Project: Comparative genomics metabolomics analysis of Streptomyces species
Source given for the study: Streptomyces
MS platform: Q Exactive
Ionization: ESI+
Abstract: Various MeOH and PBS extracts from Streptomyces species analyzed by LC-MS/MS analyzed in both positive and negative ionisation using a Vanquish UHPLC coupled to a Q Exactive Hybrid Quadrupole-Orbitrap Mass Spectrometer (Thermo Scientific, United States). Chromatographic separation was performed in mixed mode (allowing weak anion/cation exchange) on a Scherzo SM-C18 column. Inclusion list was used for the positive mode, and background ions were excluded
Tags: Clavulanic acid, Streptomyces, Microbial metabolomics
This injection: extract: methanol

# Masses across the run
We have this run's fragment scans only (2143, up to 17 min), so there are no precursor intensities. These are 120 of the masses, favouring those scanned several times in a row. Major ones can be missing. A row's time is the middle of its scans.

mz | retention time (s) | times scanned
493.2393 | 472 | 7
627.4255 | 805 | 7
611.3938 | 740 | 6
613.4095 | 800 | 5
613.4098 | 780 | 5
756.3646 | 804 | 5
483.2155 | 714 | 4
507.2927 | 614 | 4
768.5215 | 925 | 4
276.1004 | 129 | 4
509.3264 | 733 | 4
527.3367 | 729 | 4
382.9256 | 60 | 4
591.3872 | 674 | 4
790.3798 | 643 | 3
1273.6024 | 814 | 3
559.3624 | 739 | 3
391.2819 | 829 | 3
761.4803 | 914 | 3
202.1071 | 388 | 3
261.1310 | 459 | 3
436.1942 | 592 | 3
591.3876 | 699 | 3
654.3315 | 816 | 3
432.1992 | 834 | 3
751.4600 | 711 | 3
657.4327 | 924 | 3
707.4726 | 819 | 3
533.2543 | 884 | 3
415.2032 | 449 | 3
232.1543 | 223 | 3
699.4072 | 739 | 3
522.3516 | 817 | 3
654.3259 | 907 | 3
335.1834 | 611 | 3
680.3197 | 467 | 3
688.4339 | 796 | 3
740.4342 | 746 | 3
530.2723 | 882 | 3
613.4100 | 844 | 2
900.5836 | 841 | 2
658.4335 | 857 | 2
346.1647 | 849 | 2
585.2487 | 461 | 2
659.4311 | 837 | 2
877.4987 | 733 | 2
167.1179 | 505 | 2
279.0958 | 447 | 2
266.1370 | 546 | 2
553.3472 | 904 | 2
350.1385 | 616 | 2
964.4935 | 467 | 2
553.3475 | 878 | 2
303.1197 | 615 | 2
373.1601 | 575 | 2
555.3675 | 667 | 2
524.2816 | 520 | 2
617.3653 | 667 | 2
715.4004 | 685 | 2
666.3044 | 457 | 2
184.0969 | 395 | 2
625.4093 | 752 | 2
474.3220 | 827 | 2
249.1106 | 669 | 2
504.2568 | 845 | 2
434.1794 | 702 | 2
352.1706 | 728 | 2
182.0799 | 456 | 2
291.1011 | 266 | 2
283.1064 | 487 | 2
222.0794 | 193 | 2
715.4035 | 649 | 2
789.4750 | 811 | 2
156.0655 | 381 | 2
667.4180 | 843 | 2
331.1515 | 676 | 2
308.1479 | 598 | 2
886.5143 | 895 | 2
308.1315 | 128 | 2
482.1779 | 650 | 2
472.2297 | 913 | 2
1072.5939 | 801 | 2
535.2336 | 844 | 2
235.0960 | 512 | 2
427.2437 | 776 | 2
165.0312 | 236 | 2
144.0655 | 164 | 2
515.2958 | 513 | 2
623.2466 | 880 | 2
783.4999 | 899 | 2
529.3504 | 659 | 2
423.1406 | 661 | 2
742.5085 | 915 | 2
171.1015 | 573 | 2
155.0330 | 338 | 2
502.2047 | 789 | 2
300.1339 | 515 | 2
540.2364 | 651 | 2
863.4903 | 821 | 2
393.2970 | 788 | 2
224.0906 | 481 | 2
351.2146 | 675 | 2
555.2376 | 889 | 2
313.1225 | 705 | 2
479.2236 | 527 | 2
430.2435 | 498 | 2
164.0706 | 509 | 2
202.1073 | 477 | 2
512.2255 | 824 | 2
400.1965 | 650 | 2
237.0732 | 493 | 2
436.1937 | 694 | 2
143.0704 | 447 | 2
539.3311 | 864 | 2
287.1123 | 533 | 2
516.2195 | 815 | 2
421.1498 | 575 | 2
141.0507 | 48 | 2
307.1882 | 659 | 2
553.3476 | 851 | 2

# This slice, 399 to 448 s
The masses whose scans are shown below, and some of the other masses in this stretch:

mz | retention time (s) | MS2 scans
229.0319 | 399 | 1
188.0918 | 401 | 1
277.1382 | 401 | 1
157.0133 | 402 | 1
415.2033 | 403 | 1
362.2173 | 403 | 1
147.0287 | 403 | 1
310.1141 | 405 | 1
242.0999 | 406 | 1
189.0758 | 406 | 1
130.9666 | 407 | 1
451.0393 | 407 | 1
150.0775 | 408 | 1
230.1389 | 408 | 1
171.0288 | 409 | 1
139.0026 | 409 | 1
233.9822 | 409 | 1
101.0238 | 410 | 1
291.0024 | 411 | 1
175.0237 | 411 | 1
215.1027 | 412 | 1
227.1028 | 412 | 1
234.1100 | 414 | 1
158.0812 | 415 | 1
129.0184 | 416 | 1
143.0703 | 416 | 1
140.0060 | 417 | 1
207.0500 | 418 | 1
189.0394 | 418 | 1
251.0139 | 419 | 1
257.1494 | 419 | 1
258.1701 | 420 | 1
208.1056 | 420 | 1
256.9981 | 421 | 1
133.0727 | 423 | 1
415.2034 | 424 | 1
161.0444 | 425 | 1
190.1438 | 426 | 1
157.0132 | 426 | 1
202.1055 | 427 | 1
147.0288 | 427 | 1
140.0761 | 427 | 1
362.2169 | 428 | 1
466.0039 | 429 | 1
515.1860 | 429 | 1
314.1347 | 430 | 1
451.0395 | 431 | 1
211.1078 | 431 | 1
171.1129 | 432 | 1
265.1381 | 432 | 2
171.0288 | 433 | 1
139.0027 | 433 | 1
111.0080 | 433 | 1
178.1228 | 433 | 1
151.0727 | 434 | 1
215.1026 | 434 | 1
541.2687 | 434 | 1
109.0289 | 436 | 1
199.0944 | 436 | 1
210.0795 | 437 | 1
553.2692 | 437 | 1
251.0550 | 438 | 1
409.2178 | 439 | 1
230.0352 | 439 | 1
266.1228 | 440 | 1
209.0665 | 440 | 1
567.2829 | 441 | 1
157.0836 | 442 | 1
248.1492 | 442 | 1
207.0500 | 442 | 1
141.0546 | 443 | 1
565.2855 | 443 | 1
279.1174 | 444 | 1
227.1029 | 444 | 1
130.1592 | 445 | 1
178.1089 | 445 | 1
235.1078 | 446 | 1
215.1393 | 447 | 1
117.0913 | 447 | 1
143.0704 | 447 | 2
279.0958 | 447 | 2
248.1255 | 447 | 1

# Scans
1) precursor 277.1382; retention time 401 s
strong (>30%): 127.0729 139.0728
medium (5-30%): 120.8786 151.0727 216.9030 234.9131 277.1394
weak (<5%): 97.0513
Tentative composition C8H13N12+. Another ion of the same compound would help confirm this.

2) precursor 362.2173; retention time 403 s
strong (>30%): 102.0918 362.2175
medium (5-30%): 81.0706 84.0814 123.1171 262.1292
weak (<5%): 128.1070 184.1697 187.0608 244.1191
Ranked ion formulas (unconfirmed): C17H32NO7+ 0.79; C18H36NO2S2+ 0.10. If C17H32NO7+: assigned ions: 262.1292 C11H20NO6+, 123.1171 C9H15+, 81.0706 C6H9+.

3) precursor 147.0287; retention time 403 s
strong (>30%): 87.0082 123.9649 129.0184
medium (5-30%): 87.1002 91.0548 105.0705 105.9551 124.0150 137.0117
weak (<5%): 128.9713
Tentative composition C5H7O5+. The call may need more than this one scan.
Structure candidates for C5H6O5 [M+H]+, most likely first: 0.47 Acetonedicarboxylic acid, O=C(O)CC(=O)CC(=O)O; 0.05 Alpha-ketoglutaric acid, O=C(O)CCC(=O)C(=O)O; 0.48 not listed
Peak formulas, by exact mass: 129.0184 C5H5O4+; 87.0082 C3H3O3+

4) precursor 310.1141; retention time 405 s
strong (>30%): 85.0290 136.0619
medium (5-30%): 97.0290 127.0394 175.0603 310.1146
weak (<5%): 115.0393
Likely formula C12H15N5O5 ([M+H]+, ion C12H16N5O5+).
Structure candidates for C12H15N5O5 [M+H]+, most likely first: 0.24 CC(=O)OC1C(O)C(CO)OC1n1cnc2c(N)ncnc21; 0.16 CC(=O)OC1C(CO)OC(n2cnc3c(N)ncnc32)C1O; 0.60 not listed
Peak formulas, by exact mass: 310.1146 precursor; 175.0603 C7H11O5+; 136.0619 C5H6N5+; 127.0394 C6H7O3+; 115.0393 C5H7O3+; 97.0290 C5H5O2+; 85.0290 C4H5O2+

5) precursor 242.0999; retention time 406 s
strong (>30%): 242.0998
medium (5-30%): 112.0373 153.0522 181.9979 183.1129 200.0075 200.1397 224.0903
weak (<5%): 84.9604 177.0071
Composition C9H17NNaO5+; not identified further. A better scan would help confirm this.

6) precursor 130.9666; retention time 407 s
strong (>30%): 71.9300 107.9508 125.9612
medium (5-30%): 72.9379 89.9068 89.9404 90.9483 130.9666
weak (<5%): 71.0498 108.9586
Likely inorganic or metal-containing ion.

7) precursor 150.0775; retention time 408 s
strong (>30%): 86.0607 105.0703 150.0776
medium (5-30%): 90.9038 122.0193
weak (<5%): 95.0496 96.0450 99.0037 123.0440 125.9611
Tentative composition C6H8N5+.

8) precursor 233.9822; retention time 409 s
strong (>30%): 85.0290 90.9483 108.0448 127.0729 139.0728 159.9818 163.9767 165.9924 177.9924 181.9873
Likely inorganic or metal-containing ion.

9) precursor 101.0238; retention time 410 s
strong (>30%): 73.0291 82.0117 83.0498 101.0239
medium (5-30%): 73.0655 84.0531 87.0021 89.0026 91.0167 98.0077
Tentative composition C4H5O3+. Possibly formed in the source.

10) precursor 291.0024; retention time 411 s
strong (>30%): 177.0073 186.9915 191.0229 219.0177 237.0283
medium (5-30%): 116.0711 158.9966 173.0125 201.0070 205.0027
Likely calcium adduct ion: CaC8H11O9+.

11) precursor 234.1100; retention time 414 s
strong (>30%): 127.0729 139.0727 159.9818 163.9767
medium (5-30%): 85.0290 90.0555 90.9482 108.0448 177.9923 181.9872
Tentative composition C11H17NNaO3+. Much of the strong signal is not assigned to this ion.

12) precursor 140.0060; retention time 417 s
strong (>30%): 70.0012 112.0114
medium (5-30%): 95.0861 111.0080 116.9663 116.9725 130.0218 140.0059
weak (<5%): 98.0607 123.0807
Tentative composition C6H3O4+. What was isolated is the M+1 isotope of that ion.

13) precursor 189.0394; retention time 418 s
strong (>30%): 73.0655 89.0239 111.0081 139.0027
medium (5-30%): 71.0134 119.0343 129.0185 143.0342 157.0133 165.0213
Composition C7H9O6+; not identified further.
Peak formulas, by exact mass: 157.0133 C6H5O5+; 143.0342 C6H7O4+; 129.0185 C5H5O4+; 119.0343 C4H7O4+; 111.0081 C5H3O3+; 89.0239 C3H5O3+; 73.0655 C4H9O+; 71.0134 C3H3O2+

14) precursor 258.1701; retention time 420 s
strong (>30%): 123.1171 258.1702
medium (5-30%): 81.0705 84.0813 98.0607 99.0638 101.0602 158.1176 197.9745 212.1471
Composition C13H24NO4+; not identified further.
Structure candidates for C13H23NO4 [M+H]+, most likely first: 0.12 4-oxo-4-(2,2,6,6-tetramethylpiperidin-4-yl)oxybutanoic acid, CC1(C)CC(OC(=O)CCC(=O)O)CC(C)(C)N1; 0.88 not listed
Peak formulas, by exact mass: 258.1702 precursor; 158.1176 C8H16NO2+; 123.1171 C9H15+; 101.0602 C5H9O2+; 98.0607 C5H8NO+; 84.0813 C5H10N+; 81.0705 C6H9+

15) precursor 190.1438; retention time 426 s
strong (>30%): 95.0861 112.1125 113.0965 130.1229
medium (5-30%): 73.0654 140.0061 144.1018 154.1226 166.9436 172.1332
Composition C9H20NO3+; not identified further.
Peak formulas, by exact mass: 172.1332 C9H18NO2+; 154.1226 C9H16NO+; 144.1018 C7H14NO2+; 130.1229 C7H16NO+; 113.0965 C7H13O+; 112.1125 C7H14N+; 95.0861 C7H11+; 73.0654 C4H9O+

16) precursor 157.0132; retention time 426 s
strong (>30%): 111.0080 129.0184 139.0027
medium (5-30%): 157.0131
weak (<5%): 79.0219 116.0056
Composition C6H5O5+; not identified further.
Peak formulas, by exact mass: 157.0131 precursor; 129.0184 C5H5O4+; 111.0080 C5H3O3+

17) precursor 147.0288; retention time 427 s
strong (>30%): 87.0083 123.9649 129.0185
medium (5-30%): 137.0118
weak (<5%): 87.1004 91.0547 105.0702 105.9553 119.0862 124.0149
Likely formula C5H6O5 ([M+H]+, ion C5H7O5+).
Structure candidates for C5H6O5 [M+H]+, most likely first: 0.39 Acetonedicarboxylic acid, O=C(O)CC(=O)CC(=O)O; 0.07 Alpha-ketoglutaric acid, O=C(O)CCC(=O)C(=O)O; 0.54 not listed
Peak formulas, by exact mass: 129.0185 C5H5O4+; 87.0083 C3H3O3+

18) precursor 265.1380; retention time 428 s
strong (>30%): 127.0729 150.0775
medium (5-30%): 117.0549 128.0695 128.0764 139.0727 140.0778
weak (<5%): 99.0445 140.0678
Likely formula C7H12N12 ([M+H]+, ion C7H13N12+).
Structure candidates for C7H12N12 [M+H]+, most likely first: 0.61 Nc1nc(N)nc(NCNc2nc(N)nc(N)n2)n1; 0.39 not listed

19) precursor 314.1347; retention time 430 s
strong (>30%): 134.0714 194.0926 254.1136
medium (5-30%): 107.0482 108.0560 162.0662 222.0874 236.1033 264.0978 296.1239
Likely formula C13H19N3O6 ([M+H]+, ion C13H20N3O6+). Class: Carboxylic acids and derivatives.
Peak formulas, by exact mass: 296.1239 C13H18N3O5+; 264.0978 C12H14N3O4+; 254.1136 C11H16N3O4+; 236.1033 C11H14N3O3+; 222.0874 C10H12N3O3+; 194.0926 C9H12N3O2+; 162.0662 C8H8N3O+; 134.0714 C7H8N3+; 108.0560 C5H6N3+; 107.0482 C5H5N3+•

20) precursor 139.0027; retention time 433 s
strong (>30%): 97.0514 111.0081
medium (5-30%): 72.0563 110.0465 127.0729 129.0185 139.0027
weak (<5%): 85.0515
Composition C6H3O4+; not identified further.
Structure candidates, most likely first: 0.11 Aconitic acid, O=C(O)C=C(CC(=O)O)C(=O)O as [M+H-2H2O]+; 0.10 2-hydroxy-6-oxopyran-4-carboxylic acid, O=C(O)c1cc(O)oc(=O)c1 as [M+H-H2O]+; 0.06 2,5-Furandicarboxylic acid, O=C(O)c1ccc(C(=O)O)o1 as [M+H-H2O]+; 0.04 2-(2,5-dioxofuran-3-yl)acetic acid, O=C(O)CC1=CC(=O)OC1=O as [M+H-H2O]+; 0.69 not listed
Peak formulas, by exact mass: 139.0027 precursor; 111.0081 C5H3O3+

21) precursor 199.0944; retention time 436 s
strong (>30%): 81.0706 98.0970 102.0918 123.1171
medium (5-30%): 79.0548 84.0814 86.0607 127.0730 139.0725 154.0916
Mass differences fit C2H4O2 to 139.0725.

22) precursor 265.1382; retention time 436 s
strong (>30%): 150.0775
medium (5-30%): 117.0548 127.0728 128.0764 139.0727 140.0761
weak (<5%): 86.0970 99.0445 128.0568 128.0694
Likely formula C7H12N12 ([M+H]+, ion C7H13N12+).
Structure candidates for C7H12N12 [M+H]+, most likely first: 0.60 Nc1nc(N)nc(NCNc2nc(N)nc(N)n2)n1; 0.40 not listed

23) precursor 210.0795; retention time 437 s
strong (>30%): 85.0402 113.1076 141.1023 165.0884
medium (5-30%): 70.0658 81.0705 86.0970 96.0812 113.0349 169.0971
Tentative composition C7H16NO4S+. A better scan would help confirm this. Much of the strong signal is not assigned to this ion.

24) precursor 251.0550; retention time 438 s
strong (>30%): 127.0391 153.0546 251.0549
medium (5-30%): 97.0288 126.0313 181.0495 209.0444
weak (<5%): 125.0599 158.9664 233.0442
Likely formula C12H10O6 ([M+H]+, ion C12H11O6+).
Structure candidates for C12H10O6 [M+H]+, most likely first: 0.17 Diphlorethol, Oc1cc(O)cc(Oc2c(O)cc(O)cc2O)c1; 0.04 O=c1ccoc(CCc2occc(=O)c2O)c1O (in silico); 0.79 not listed
Peak formulas, by exact mass: 251.0549 precursor; 233.0442 C12H9O5+; 209.0444 C10H9O5+; 181.0495 C9H9O4+; 153.0546 C8H9O3+; 127.0391 C6H7O3+; 97.0288 C5H5O2+

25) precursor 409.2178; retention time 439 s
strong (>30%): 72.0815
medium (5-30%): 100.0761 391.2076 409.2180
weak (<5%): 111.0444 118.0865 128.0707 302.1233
Ranked ion formulas (unconfirmed): C17H33N2O9+ 0.86. The first would be C17H32N2O9 as [M+H]+. If C17H33N2O9+: fragment formulas: 391.2076 C17H31N2O8+, 100.0761 C5H10NO+, 72.0815 C4H10N+.

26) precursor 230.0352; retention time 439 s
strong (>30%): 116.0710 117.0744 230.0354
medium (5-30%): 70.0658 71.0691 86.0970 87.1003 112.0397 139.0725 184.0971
Low-mass fragments fit 70.0658 C4H8N+. Possible markers: 70.0658 (proline immonium).

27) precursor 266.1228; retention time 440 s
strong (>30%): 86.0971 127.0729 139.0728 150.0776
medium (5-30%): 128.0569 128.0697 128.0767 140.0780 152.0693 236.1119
Mass differences fit CH2O to 236.1119. Low-mass fragments fit 86.0971 C5H12N+. Possible markers: 86.0971 (leucine or isoleucine immonium).

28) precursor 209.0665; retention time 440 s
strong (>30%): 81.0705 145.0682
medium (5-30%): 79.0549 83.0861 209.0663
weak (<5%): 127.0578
Likely formula C8H16O2S2 ([M+H]+, ion C8H17O2S2+).
Peak formulas, by exact mass: 209.0663 precursor; 145.0682 C7H13OS+; 127.0578 C7H11S+; 83.0861 C6H11+; 81.0705 C6H9+; 79.0549 C6H7+

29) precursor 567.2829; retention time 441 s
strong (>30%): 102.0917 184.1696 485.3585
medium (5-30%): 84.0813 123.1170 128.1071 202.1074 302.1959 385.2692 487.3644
Low-mass fragments fit 128.1071 C7H14NO+, 123.1170 C9H15+, 102.0917 C5H12NO+, 84.0813 C5H10N+.

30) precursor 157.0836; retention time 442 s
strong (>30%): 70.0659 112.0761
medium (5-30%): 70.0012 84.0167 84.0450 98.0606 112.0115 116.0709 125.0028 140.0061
Low-mass fragments fit 116.0709 C5H10NO2+, 112.0761 C6H10NO+, 98.0606 C5H8NO+, 84.0450 C4H6NO+.

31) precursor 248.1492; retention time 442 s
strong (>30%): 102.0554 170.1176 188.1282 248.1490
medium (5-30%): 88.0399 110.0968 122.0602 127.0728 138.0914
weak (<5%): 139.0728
Likely formula C11H21NO5 ([M+H]+, ion C11H22NO5+). Class: Carboxylic acids and derivatives.
Peak formulas, by exact mass: 248.1490 precursor; 188.1282 C9H18NO3+; 170.1176 C9H16NO2+; 138.0914 C8H12NO+; 122.0602 C7H8NO+; 110.0968 C7H12N+; 102.0554 C4H8NO2+; 88.0399 C3H6NO2+

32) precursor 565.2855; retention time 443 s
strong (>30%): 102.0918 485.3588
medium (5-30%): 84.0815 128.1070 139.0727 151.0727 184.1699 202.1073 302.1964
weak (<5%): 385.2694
Low-mass fragments fit 128.1070 C7H14NO+, 102.0918 C5H12NO+, 84.0815 C5H10N+.

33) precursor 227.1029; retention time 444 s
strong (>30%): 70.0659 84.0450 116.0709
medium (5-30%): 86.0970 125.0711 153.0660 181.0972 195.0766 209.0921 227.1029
Putatively PyroGlu-Pro (C10H14N2O4, [M+H]+): O=C1CCC(C(=O)N2CCCC2C(=O)O)N1.
Peak formulas, by exact mass: 227.1029 precursor; 209.0921 C10H13N2O3+; 181.0972 C9H13N2O2+; 125.0711 C6H9N2O+; 116.0709 C5H10NO2+; 84.0450 C4H6NO+; 70.0659 C4H8N+ pyrrolinium (proline/pyrrolidine immonium)

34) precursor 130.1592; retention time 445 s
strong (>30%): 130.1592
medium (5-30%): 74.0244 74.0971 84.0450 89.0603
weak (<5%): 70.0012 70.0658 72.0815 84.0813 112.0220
Composition C8H20N+; not identified further.

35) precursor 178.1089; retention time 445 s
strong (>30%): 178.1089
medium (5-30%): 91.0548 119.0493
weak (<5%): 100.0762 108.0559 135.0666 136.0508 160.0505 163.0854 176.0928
Tentative composition C8H12N5+.

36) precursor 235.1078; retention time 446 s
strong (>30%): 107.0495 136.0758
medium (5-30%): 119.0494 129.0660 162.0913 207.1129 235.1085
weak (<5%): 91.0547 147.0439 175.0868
[M+H]+ of C12H14N2O3; a weak lead is cyclo(L-Tyr-Ala), CC1NC(=O)C(Cc2ccc(O)cc2)NC1=O or something close to it. Class: Carboxylic acids and derivatives.
Peak formulas, by exact mass: 235.1085 precursor; 207.1129 C11H15N2O2+; 175.0868 C10H11N2O+; 162.0913 C10H12NO+; 136.0758 C8H10NO+; 129.0660 C5H9N2O2+; 119.0494 C8H7O+; 107.0495 C7H7O+; 91.0547 C7H7+

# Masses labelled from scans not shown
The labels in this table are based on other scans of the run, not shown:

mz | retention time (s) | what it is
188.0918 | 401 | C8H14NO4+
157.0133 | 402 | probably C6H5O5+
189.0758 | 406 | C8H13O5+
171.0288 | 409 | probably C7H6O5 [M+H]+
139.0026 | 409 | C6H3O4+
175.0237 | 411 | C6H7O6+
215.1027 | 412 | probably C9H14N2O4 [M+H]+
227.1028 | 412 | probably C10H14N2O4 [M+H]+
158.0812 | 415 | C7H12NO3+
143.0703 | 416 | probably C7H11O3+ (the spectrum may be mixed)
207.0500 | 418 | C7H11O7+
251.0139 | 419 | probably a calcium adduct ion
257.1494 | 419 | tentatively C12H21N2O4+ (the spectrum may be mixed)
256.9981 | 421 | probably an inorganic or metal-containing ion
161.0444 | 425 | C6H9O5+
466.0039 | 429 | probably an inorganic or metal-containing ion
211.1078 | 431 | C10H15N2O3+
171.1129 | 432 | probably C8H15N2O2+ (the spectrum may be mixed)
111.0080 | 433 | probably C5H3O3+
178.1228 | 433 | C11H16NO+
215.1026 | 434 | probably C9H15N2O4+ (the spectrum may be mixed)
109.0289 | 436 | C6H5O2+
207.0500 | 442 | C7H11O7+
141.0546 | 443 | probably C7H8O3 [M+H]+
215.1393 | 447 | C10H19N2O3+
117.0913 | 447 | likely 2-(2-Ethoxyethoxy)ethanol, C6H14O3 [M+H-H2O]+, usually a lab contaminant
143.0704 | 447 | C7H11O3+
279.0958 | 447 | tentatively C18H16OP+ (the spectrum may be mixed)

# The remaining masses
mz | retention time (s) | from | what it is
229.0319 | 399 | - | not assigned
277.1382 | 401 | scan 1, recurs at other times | tentatively C8H13N12+ (perhaps background, or a peak's tail)
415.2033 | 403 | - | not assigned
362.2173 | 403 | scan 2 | not assigned
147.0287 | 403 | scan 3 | tentatively C5H7O5+
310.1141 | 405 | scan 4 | probably C12H15N5O5 [M+H]+
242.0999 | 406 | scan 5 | probably C9H17NNaO5+
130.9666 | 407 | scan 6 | probably an inorganic or metal-containing ion
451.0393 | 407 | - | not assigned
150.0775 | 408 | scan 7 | tentatively C6H8N5+
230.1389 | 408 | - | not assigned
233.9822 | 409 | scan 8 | probably an inorganic or metal-containing ion
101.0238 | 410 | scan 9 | tentatively C4H5O3+
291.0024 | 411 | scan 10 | probably a calcium adduct ion
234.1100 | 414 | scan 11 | tentatively C11H17NNaO3+ (the spectrum may be mixed)
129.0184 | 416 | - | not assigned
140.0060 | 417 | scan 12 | perhaps an isotope peak of C6H3O4+
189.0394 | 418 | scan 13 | C7H9O6+
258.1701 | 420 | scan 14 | C13H24NO4+
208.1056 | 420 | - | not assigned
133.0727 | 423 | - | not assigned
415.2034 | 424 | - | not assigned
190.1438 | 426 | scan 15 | C9H20NO3+
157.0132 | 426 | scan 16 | C6H5O5+
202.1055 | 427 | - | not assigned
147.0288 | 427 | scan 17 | probably C5H6O5 [M+H]+
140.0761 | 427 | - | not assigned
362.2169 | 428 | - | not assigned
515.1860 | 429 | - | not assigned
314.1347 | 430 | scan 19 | probably C13H19N3O6 [M+H]+
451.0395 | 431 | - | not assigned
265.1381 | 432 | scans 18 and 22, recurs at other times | probably C7H12N12 [M+H]+ (perhaps background, or a peak's tail)
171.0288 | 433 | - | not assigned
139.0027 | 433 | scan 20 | C6H3O4+
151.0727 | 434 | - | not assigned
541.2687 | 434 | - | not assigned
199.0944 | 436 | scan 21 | not assigned
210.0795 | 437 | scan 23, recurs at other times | tentatively C7H16NO4S+ (the spectrum may be mixed) (perhaps background, or a peak's tail)
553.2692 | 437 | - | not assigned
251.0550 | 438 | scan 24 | probably C12H10O6 [M+H]+
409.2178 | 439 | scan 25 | not assigned
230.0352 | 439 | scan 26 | not assigned
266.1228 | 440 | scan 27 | not assigned
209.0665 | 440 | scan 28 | probably C8H16O2S2 [M+H]+
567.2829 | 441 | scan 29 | not assigned
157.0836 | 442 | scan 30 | not assigned
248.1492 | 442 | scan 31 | probably C11H21NO5 [M+H]+
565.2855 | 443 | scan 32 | not assigned
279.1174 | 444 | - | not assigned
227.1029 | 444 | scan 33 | putatively PyroGlu-Pro, C10H14N2O4 [M+H]+
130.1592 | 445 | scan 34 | probably C8H20N+
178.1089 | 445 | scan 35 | tentatively C8H12N5+
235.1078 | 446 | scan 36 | tentatively cyclo(L-Tyr-Ala) or an isomer, C12H14N2O3 [M+H]+
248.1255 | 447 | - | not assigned